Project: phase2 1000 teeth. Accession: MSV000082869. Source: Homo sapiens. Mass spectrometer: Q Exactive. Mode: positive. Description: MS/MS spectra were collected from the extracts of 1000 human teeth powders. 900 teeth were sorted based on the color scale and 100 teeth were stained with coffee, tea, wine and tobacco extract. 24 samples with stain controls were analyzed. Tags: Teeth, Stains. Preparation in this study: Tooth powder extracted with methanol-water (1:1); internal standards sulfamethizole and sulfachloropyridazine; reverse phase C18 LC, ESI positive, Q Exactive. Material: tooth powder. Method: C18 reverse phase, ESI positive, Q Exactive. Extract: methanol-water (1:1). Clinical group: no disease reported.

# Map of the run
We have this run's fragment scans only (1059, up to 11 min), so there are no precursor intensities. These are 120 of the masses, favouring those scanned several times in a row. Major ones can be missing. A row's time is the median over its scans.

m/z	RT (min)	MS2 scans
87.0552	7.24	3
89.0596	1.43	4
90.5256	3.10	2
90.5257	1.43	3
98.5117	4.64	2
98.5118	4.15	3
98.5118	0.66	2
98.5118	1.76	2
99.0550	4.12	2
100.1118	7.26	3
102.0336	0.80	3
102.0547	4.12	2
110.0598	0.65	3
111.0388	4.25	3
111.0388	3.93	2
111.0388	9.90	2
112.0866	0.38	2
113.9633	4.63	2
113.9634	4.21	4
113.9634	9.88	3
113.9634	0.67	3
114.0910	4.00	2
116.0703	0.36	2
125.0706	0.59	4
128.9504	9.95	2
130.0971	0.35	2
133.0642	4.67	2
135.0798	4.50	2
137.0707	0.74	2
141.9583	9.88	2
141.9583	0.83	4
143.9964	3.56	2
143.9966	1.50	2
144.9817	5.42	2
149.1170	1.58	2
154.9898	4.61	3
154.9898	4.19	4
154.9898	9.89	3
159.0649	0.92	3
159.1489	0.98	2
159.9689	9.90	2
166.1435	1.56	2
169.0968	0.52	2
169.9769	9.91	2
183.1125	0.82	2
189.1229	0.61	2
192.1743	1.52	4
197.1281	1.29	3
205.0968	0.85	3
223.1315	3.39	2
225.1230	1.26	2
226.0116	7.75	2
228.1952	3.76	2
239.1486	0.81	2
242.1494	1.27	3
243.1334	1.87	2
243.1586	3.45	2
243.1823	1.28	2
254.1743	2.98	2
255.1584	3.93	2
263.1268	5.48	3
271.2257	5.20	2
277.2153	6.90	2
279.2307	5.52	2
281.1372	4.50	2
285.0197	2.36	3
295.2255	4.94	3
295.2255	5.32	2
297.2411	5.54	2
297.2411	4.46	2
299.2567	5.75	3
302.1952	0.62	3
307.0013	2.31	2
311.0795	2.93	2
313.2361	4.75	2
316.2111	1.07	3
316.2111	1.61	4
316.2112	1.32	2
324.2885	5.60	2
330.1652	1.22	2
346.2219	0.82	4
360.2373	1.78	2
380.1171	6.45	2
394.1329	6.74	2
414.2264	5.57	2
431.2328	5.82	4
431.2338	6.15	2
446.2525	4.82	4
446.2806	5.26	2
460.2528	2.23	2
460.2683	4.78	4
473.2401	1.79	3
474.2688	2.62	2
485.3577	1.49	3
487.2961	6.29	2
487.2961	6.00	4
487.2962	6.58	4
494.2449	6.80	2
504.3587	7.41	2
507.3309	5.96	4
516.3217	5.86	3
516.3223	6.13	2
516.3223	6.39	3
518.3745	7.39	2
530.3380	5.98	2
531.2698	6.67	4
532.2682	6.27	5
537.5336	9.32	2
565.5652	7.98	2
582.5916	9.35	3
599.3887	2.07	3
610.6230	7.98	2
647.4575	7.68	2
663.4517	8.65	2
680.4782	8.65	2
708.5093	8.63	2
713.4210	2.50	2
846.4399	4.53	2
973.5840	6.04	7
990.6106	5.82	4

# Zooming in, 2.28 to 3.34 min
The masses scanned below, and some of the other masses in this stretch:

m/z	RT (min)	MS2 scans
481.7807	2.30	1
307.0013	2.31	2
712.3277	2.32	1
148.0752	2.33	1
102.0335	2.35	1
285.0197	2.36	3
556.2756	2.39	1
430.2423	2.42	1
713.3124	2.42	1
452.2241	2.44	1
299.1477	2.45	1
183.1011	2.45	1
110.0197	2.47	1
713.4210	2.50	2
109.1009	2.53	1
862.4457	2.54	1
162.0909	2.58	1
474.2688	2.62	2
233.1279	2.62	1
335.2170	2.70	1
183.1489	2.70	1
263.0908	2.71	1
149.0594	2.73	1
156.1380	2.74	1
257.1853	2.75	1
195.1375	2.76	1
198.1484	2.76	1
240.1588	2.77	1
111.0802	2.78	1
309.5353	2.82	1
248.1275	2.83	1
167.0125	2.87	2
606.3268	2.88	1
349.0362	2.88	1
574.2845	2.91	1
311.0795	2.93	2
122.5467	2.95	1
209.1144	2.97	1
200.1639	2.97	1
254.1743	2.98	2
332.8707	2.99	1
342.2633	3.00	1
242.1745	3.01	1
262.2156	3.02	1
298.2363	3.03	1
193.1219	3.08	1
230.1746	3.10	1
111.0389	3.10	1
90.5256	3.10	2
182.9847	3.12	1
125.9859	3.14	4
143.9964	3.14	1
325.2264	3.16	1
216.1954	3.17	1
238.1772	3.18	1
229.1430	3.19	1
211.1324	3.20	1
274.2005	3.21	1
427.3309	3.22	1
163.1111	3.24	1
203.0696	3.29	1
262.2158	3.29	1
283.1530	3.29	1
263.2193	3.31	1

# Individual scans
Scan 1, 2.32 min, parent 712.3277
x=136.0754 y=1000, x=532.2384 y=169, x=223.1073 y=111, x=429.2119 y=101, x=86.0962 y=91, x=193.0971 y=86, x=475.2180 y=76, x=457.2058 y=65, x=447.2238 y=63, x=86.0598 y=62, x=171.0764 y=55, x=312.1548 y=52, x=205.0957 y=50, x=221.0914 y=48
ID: Likely formula C34H45N7O10 ([M+H]+, ion C34H46N7O10+). Confidence 0.88.
Possible structures for C34H45N7O10 [M+H]+ (probability):
- CC(C)CC(NC(=O)C1CCC(=O)N1)C(=O)NC(CO)C(=O)NC(Cc1ccc(O)cc1)C(=O)NCC(=O)NC(Cc1ccc(O)cc1)C(N)=O (in silico): 0.11
- CCC(C)C(NC(=O)C1CCC(=O)N1)C(=O)NC(CO)C(=O)NC(Cc1ccc(O)cc1)C(=O)NCC(=O)NC(Cc1ccc(O)cc1)C(N)=O (in silico): 0.03
- none of these: 0.86
Peaks:
- 86.0598: C4H8NO+
- 86.0962: C5H12N+
- 136.0754: C8H10NO+
- 171.0764: C7H11N2O3+
- 193.0971: C10H13N2O2+
- 221.0914: C11H13N2O3+
- 223.1073: C11H15N2O3+
- 447.2238: C22H31N4O6+
- 475.2180: C23H31N4O7+
- 532.2384: C25H34N5O8+ (C9H12N2O2 lost)

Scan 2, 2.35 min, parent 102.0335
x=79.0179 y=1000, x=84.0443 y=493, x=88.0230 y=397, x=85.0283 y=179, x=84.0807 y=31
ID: Formula: undetermined. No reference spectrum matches.

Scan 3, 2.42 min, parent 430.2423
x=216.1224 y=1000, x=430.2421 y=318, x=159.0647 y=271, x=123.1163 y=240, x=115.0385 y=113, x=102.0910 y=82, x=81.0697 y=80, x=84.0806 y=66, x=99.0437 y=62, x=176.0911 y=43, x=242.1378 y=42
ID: [M+H]+ of C21H35NO8, probably COC(=O)CCC(=O)OCCN1C(C)(C)CC(OC(=O)CCC(=O)OC)CC1(C)C. Confidence 0.78.
Possible structures for C21H35NO8 [M+H]+ (probability):
- COC(=O)CCC(=O)OCCN1C(C)(C)CC(OC(=O)CCC(=O)OC)CC1(C)C: 0.78
- none of these: 0.22
Peaks:
- 81.0697: C6H9+
- 84.0806: C5H10N+ tetrahydropyridinium (piperidine type)
- 99.0437: C5H7O2+
- 102.0910: C5H12NO+
- 115.0385: C5H7O3+ (piece *C(=O)CCC(=O)OC)
- 123.1163: C9H15+
- 159.0647: C7H11O4+ (piece *CCOC(=O)CCC(=O)OC)
- 176.0911: C7H14NO4+
- 216.1224: C10H18NO4+
- 242.1378: C12H20NO4+ (C9H16O4 lost)
- 430.2421: precursor

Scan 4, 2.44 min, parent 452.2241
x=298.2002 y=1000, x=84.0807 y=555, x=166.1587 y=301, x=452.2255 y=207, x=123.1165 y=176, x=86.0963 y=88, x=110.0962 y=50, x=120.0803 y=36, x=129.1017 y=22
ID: Appears at about the same time as scan 3, and together they fit one molecule, C21H35NO8, as [M+H]+ there and [M+Na]+ here. Tentatively COC(=O)CCC(=O)OCCN1C(C)(C)CC(OC(=O)CCC(=O)OC)CC1(C)C (C21H35NO8, [M+Na]+). Confidence 0.52.
Possible structures for C21H35NO8 [M+Na]+ (probability):
- COC(=O)CCC(=O)OCCN1C(C)(C)CC(OC(=O)CCC(=O)OC)CC1(C)C: 0.52
- none of these: 0.48
Peaks:
- 84.0807: C5H10N+
- 86.0963: C5H12N+
- 110.0962: C7H12N+
- 123.1165: C9H15+
- 166.1587: C11H20N+
- 298.2002: C16H28NO4+ (C5H7NaO4 lost)
- 452.2255: precursor

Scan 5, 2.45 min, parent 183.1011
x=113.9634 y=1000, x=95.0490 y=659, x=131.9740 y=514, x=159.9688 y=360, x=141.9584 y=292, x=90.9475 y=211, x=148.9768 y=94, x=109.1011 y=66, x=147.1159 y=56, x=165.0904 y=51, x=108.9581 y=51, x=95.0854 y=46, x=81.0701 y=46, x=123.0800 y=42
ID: Ion formula probably C10H15O3+. May be an in-source fragment. Some main peaks are unassigned, so the spectrum may be mixed.

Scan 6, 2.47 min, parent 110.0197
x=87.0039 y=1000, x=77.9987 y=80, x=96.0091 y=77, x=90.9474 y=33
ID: Reads as inorganic or metal-containing ion. This scan alone may not settle the call. Confidence 0.90.

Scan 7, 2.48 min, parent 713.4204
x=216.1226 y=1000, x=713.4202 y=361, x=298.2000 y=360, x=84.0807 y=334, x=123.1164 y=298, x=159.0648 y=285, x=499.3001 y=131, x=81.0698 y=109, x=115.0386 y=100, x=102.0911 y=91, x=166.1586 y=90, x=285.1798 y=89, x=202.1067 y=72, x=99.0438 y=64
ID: Ion formula probably C36H61N2O12+. Confidence 0.67.
Peaks:
- 81.0698: C6H9+
- 84.0807: C5H10N+
- 99.0438: C5H7O2+
- 102.0911: C5H12NO+
- 115.0386: C5H7O3+
- 123.1164: C9H15+
- 159.0648: C7H11O4+
- 166.1586: C11H20N+
- 202.1067: C9H16NO4+
- 216.1226: C10H18NO4+
- 285.1798: C14H25N2O4+
- 298.2000: C16H28NO4+
- 499.3001: C25H43N2O8+
- 713.4202: precursor

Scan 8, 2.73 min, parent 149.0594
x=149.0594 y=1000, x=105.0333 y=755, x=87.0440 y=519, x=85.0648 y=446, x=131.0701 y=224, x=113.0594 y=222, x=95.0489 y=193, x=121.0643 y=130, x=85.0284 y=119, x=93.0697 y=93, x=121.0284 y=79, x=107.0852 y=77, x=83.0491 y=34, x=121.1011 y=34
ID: Ion formula probably C9H9O2+.

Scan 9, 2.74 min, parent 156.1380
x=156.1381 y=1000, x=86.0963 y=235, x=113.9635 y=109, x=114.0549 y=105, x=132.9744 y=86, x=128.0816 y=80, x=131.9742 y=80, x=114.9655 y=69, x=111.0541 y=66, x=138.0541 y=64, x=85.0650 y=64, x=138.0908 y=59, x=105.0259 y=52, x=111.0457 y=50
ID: Likely formula C9H17NO ([M+H]+, ion C9H18NO+).

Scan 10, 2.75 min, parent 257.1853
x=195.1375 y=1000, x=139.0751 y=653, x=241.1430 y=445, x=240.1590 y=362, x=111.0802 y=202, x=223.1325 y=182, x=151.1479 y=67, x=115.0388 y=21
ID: Likely formula C13H21NO3 ([M+NH4]+, ion C13H25N2O3+). Confidence 0.83.
Peaks:
- 111.0802: C7H11O+ (C6H14N2O2 lost)
- 139.0751: C8H11O2+ (C5H14N2O lost)
- 151.1479: C11H19+ (C2H6N2O3 lost)
- 195.1375: C12H19O2+ (CH6N2O lost)
- 240.1590: C13H22NO3+ (NH3 lost)

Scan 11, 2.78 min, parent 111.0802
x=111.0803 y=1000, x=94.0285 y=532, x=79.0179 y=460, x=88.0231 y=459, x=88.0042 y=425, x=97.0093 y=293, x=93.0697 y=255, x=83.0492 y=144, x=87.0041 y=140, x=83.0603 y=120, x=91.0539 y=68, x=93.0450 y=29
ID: Likely formula C7H10O ([M+H]+, ion C7H11O+).

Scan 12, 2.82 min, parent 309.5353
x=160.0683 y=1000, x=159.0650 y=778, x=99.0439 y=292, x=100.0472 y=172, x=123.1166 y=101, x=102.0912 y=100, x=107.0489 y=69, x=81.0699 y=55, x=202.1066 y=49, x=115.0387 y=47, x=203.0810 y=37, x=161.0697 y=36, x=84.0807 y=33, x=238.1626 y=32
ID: Low-mass fragments fit 107.0489 C7H7O+, 102.0912 C5H12NO+, 99.0439 C5H7O2+, 81.0699 C6H9+. Formula: undetermined. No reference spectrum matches.

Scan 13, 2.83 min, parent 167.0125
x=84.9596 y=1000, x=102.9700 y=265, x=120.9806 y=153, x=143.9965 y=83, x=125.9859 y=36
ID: Reads as inorganic or metal-containing ion. Confidence 0.80.

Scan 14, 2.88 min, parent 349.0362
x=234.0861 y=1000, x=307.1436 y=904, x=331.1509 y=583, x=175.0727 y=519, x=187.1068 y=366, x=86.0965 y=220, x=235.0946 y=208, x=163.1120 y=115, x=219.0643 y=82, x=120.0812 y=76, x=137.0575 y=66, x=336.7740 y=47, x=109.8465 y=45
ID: Ion formula C12H14KN4O4S+; adduct and structure open. This ion alone may not settle the call.

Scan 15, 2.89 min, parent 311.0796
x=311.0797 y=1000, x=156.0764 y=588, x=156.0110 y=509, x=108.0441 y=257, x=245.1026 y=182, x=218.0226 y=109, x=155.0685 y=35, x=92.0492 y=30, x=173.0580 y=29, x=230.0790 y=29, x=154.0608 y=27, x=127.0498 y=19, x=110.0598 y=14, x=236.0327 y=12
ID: [M+H]+, C12H14N4O4S, COc1cc(NS(=O)(=O)c2ccc(N)cc2)nc(OC)n1, Sulfadimethoxine [level 2].
Peaks:
- 92.0492: C6H6N+ (piece *c1ccc(N)cc1)
- 108.0441: C6H6NO+
- 110.0598: C6H8NO+
- 127.0498: C5H7N2O2+ (C7H8N2O2S lost)
- 154.0608: C6H8N3O2+ (piece *Nc1cc(OC)nc(OC)n1)
- 156.0110: C6H6NO2S+ (piece *S(=O)(=O)c1ccc(N)cc1)
- 156.0764: C6H10N3O2+ (piece *Nc1cc(OC)nc(OC)n1)
- 218.0226: C6H8N3O4S+ (piece *S(=O)(=O)Nc1cc(OC)nc(OC)n1)
- 245.1026: C12H13N4O2+ (H2O2S lost)
- 311.0797: precursor

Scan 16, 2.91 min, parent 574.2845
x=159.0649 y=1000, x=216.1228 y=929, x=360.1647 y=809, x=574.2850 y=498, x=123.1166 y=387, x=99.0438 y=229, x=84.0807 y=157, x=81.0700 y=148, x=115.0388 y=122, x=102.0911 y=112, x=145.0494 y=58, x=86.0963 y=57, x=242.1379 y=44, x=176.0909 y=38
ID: Ion formula probably C27H44NO12+. Confidence 0.78.
Peaks:
- 81.0700: C6H9+
- 84.0807: C5H10N+
- 86.0963: C5H12N+
- 99.0438: C5H7O2+
- 102.0911: C5H12NO+
- 115.0388: C5H7O3+
- 123.1166: C9H15+
- 145.0494: C6H9O4+
- 159.0649: C7H11O4+
- 216.1228: C10H18NO4+
- 242.1379: C12H20NO4+
- 360.1647: C16H26NO8+
- 574.2850: precursor

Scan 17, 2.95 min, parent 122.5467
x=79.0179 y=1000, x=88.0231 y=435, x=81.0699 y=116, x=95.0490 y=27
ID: Formula: undetermined. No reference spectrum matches.

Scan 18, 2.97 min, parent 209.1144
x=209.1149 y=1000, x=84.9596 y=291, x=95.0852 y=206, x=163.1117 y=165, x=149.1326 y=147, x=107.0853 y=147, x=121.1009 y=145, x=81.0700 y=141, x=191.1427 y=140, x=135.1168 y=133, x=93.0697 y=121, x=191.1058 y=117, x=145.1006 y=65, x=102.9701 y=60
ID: Ion formula probably C10H18NaO3+. Confidence 0.88.
Possible structures for C10H18O3 [M+Na]+ (probability):
- 10-oxocapric acid, O=CCCCCCCCCC(=O)O: 0.09
- 9-oxo capric acid, CC(=O)CCCCCCCC(=O)O: 0.06
- none of these: 0.85
Peaks:
- 81.0700: C6H9+ (C4H9NaO3 lost)
- 93.0697: C7H9+
- 95.0852: C7H11+ (C3H7NaO3 lost)
- 107.0853: C8H11+
- 121.1009: C9H13+
- 135.1168: C10H15+
- 209.1149: precursor

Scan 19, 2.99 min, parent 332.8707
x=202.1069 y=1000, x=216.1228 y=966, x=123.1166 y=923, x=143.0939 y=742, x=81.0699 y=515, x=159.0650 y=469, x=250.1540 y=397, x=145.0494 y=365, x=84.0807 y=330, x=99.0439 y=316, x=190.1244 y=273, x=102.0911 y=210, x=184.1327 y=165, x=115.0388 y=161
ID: Low-mass fragments fit 123.1166 C9H15+, 115.0388 C5H7O3+, 102.0911 C5H12NO+, 99.0439 C5H7O2+, 84.0807 C5H10N+, 81.0699 C6H9+. Possible markers: 84.0807 (lysine or pipecolate immonium). Formula: undetermined. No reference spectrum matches.

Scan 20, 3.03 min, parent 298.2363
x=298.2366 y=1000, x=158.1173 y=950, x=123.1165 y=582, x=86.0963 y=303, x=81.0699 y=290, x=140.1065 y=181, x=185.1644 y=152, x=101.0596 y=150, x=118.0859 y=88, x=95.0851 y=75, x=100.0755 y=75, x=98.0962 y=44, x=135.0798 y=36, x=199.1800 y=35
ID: Likely formula C17H31NO3 ([M+H]+, ion C17H32NO3+). Confidence 0.72.
Peaks:
- 81.0699: C6H9+
- 86.0963: C5H12N+
- 95.0851: C7H11+
- 98.0962: C6H12N+
- 100.0755: C5H10NO+ (C12H22O2 lost)
- 101.0596: C5H9O2+ (C12H23NO lost)
- 118.0859: C5H12NO2+ (C12H20O lost)
- 123.1165: C9H15+ (C8H17NO3 lost)
- 140.1065: C8H14NO+ (C9H18O2 lost)
- 158.1173: C8H16NO2+ (C9H16O lost)
- 298.2366: precursor

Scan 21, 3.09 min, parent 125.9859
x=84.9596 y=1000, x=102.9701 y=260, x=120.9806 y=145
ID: Reads as calcium adduct ion (CaC3H4NO2+). Confidence 0.65.

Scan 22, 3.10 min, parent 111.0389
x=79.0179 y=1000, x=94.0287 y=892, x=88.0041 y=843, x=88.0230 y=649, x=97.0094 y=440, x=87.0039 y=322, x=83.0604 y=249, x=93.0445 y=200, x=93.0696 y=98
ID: Formula: undetermined. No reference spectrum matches.

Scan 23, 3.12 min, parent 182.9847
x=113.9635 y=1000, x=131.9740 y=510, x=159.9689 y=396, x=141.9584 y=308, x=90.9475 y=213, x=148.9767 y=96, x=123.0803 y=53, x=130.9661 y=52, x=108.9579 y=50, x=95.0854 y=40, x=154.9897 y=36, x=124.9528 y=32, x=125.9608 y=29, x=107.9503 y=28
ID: Reads as inorganic or metal-containing ion. Confidence 0.80.

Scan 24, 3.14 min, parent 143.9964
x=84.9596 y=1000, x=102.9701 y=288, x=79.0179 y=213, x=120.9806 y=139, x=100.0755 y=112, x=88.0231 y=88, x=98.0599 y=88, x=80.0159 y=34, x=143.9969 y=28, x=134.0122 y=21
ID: Reads as calcium adduct ion (CaC3H6NO3+). Confidence 0.58.

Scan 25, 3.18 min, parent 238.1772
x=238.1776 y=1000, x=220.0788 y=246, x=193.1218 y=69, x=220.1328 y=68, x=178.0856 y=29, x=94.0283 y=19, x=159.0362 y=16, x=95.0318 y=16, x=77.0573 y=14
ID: Ion formula C12H25NNaO2+; adduct and structure open. This ion alone may not settle the call.

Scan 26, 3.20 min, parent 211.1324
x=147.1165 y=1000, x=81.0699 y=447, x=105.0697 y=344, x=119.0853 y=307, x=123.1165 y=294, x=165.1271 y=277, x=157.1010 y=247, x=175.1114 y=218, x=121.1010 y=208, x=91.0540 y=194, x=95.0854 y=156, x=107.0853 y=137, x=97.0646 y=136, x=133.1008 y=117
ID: Tentatively the lipid FA 12:2;O2 (C12H20O4, [M+H-H2O]+). Confidence 0.58.
Peaks:
- 81.0699: C6H9+ (C6H10O3 lost)
- 91.0540: C7H7+ (C5H12O3 lost)
- 95.0854: C7H11+ (C5H8O3 lost)
- 97.0646: C6H9O+ (C6H10O2 lost)
- 105.0697: C8H9+ (C4H10O3 lost)
- 107.0853: C8H11+ (C4H8O3 lost)
- 119.0853: C9H11+ (C3H8O3 lost)
- 121.1010: C9H13+ (C3H6O3 lost)
- 123.1165: C9H15+ (C3H4O3 lost)
- 133.1008: C10H13+ (C2H6O3 lost)
- 147.1165: C11H15+ (CH2O2 + H2O lost)
- 157.1010: C12H13+ (3 H2O lost)
- 165.1271: C11H17O+ (CH2O2 lost)
- 175.1114: C12H15O+ (2 H2O lost)

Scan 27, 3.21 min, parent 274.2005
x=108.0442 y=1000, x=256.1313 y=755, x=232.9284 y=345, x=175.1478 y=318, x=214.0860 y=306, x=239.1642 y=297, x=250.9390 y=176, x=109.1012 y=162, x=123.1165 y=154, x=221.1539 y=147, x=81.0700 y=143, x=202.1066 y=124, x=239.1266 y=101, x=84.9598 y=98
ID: Ion formula probably C14H28NO4+. Confidence 0.77.
Peaks:
- 81.0700: C6H9+ (C8H19NO4 lost)
- 109.1012: C8H13+ (C6H15NO4 lost)
- 123.1165: C9H15+ (C5H13NO4 lost)
- 175.1478: C13H19+
- 202.1066: C9H16NO4+ (C5H12 lost)
- 221.1539: C14H21O2+ (2 H2O + NH3 lost)
- 239.1642: C14H23O3+ (H2O + NH3 lost)

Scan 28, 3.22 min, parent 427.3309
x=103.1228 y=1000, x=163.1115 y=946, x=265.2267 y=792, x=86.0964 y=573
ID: Likely formula C27H42N2O2 ([M+H]+, ion C27H43N2O2+). Confidence 0.78. Class: Benzene and substituted derivatives.
Peaks:
- 86.0964: C5H12N+
- 103.1228: C5H15N2+
- 163.1115: C11H15O+
- 265.2267: C16H29N2O+ (C11H14O lost)

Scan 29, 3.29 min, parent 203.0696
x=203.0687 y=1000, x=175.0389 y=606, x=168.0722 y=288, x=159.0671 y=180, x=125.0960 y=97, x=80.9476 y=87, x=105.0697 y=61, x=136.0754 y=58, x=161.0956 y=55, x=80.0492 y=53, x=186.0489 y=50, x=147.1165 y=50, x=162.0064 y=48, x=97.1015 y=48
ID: Ion formula probably C12H11O3+.

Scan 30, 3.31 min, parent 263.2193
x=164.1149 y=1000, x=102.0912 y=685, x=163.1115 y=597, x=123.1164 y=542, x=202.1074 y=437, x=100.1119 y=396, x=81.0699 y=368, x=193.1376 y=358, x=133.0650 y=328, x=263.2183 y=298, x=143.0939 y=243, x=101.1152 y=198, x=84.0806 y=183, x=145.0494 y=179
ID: Likely formula C17H27NO ([M+H]+, ion C17H28NO+). What was isolated is the M+1 isotope of that ion. Confidence 0.87.

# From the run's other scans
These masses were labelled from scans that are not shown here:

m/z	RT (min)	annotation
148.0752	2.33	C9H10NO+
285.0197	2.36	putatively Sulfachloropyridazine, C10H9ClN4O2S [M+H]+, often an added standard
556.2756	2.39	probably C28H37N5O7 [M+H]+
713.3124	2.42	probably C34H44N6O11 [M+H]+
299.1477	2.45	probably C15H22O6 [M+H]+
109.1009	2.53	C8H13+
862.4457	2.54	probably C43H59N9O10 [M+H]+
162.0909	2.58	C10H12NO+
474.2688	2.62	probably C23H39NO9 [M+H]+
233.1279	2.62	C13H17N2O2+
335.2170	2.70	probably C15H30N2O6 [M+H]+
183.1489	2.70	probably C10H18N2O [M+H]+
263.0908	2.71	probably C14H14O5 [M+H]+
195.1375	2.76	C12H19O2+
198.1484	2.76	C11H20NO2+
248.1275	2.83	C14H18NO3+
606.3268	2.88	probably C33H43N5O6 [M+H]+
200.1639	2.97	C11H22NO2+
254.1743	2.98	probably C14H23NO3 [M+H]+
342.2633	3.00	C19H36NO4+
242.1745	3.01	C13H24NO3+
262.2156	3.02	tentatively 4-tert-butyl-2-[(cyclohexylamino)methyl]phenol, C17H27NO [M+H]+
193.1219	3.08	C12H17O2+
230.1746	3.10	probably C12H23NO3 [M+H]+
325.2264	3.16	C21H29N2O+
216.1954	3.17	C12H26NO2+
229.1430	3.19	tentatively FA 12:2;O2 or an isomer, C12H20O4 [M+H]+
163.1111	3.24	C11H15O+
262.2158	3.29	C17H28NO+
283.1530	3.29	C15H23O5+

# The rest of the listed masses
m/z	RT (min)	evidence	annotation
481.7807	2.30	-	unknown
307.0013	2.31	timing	probably [M+Na]+ of the molecule that gives 285.0197 (putatively Sulfachloropyridazine), often an added standard
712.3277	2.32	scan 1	probably C34H45N7O10 [M+H]+
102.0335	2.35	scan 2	unknown
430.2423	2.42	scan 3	likely COC(=O)CCC(=O)OCCN1C(C)(C)CC(OC(=O)CCC(=O)OC)CC1(C)C, C21H35NO8 [M+H]+, usually a lab contaminant
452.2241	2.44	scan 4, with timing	probably [M+Na]+ of the molecule that gives 430.2423 (C21H35NO8), usually a lab contaminant
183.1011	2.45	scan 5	tentatively C10H15O3+ (the spectrum may be mixed)
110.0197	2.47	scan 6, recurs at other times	probably an inorganic or metal-containing ion (perhaps background, or a peak's tail)
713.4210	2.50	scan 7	tentatively C36H61N2O12+
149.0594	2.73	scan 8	tentatively C9H9O2+
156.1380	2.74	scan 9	probably C9H17NO [M+H]+
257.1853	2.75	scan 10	probably C13H21NO3 [M+NH4]+
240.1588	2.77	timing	probably [M+H]+ of the molecule that gives 257.1853 (C13H21NO3)
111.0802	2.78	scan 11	probably C7H10O [M+H]+
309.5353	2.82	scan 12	unknown
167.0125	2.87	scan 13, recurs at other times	probably an inorganic or metal-containing ion (perhaps background, or a peak's tail)
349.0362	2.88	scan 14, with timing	probably [M+K]+ of the molecule that gives 311.0795 (putatively Sulfadimethoxine), often an added standard
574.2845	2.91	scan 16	tentatively C27H44NO12+
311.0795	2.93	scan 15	putatively Sulfadimethoxine, C12H14N4O4S [M+H]+, often an added standard
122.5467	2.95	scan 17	unknown
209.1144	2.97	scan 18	tentatively C10H18NaO3+
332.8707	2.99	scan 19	unknown
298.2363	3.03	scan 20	probably C17H31NO3 [M+H]+
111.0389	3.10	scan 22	unknown
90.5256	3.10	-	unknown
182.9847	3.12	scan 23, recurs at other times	probably an inorganic or metal-containing ion (perhaps background, or a peak's tail)
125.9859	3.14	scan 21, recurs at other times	probably a calcium adduct ion (perhaps background, or a peak's tail)
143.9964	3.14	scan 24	probably a calcium adduct ion
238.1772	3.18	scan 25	probably C12H25NNaO2+
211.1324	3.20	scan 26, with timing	probably [M+H-H2O]+ of the molecule that gives 229.1430 (tentatively FA 12:2;O2 or an isomer)
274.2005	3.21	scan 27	tentatively C14H28NO4+
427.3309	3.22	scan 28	probably C27H42N2O2 [M+H]+
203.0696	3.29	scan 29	tentatively C12H11O3+
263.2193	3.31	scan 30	perhaps an isotope peak of C17H28NO+

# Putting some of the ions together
- At 2.36 min, 2 masses probably come from one molecule, putatively Sulfachloropyridazine (C10H9ClN4O2S), often an added standard: 285.0197 [M+H]+ and 307.0013 [M+Na]+.
- At 2.42 min, 2 masses probably come from one molecule, likely COC(=O)CCC(=O)OCCN1C(C)(C)CC(OC(=O)CCC(=O)OC)CC1(C)C (C21H35NO8), usually a lab contaminant: 430.2423 [M+H]+ and 452.2241 [M+Na]+.
- At 2.75 min, 2 masses probably come from one molecule, C13H21NO3: 257.1853 [M+NH4]+ and 240.1588 [M+H]+.
- At 2.93 min, 2 masses probably come from one molecule, putatively Sulfadimethoxine (C12H14N4O4S), often an added standard: 311.0795 [M+H]+ and 349.0362 [M+K]+.
- At 3.19 min, 2 masses probably come from one molecule, tentatively FA 12:2;O2 or an isomer (C12H20O4): 229.1430 [M+H]+ and 211.1324 [M+H-H2O]+.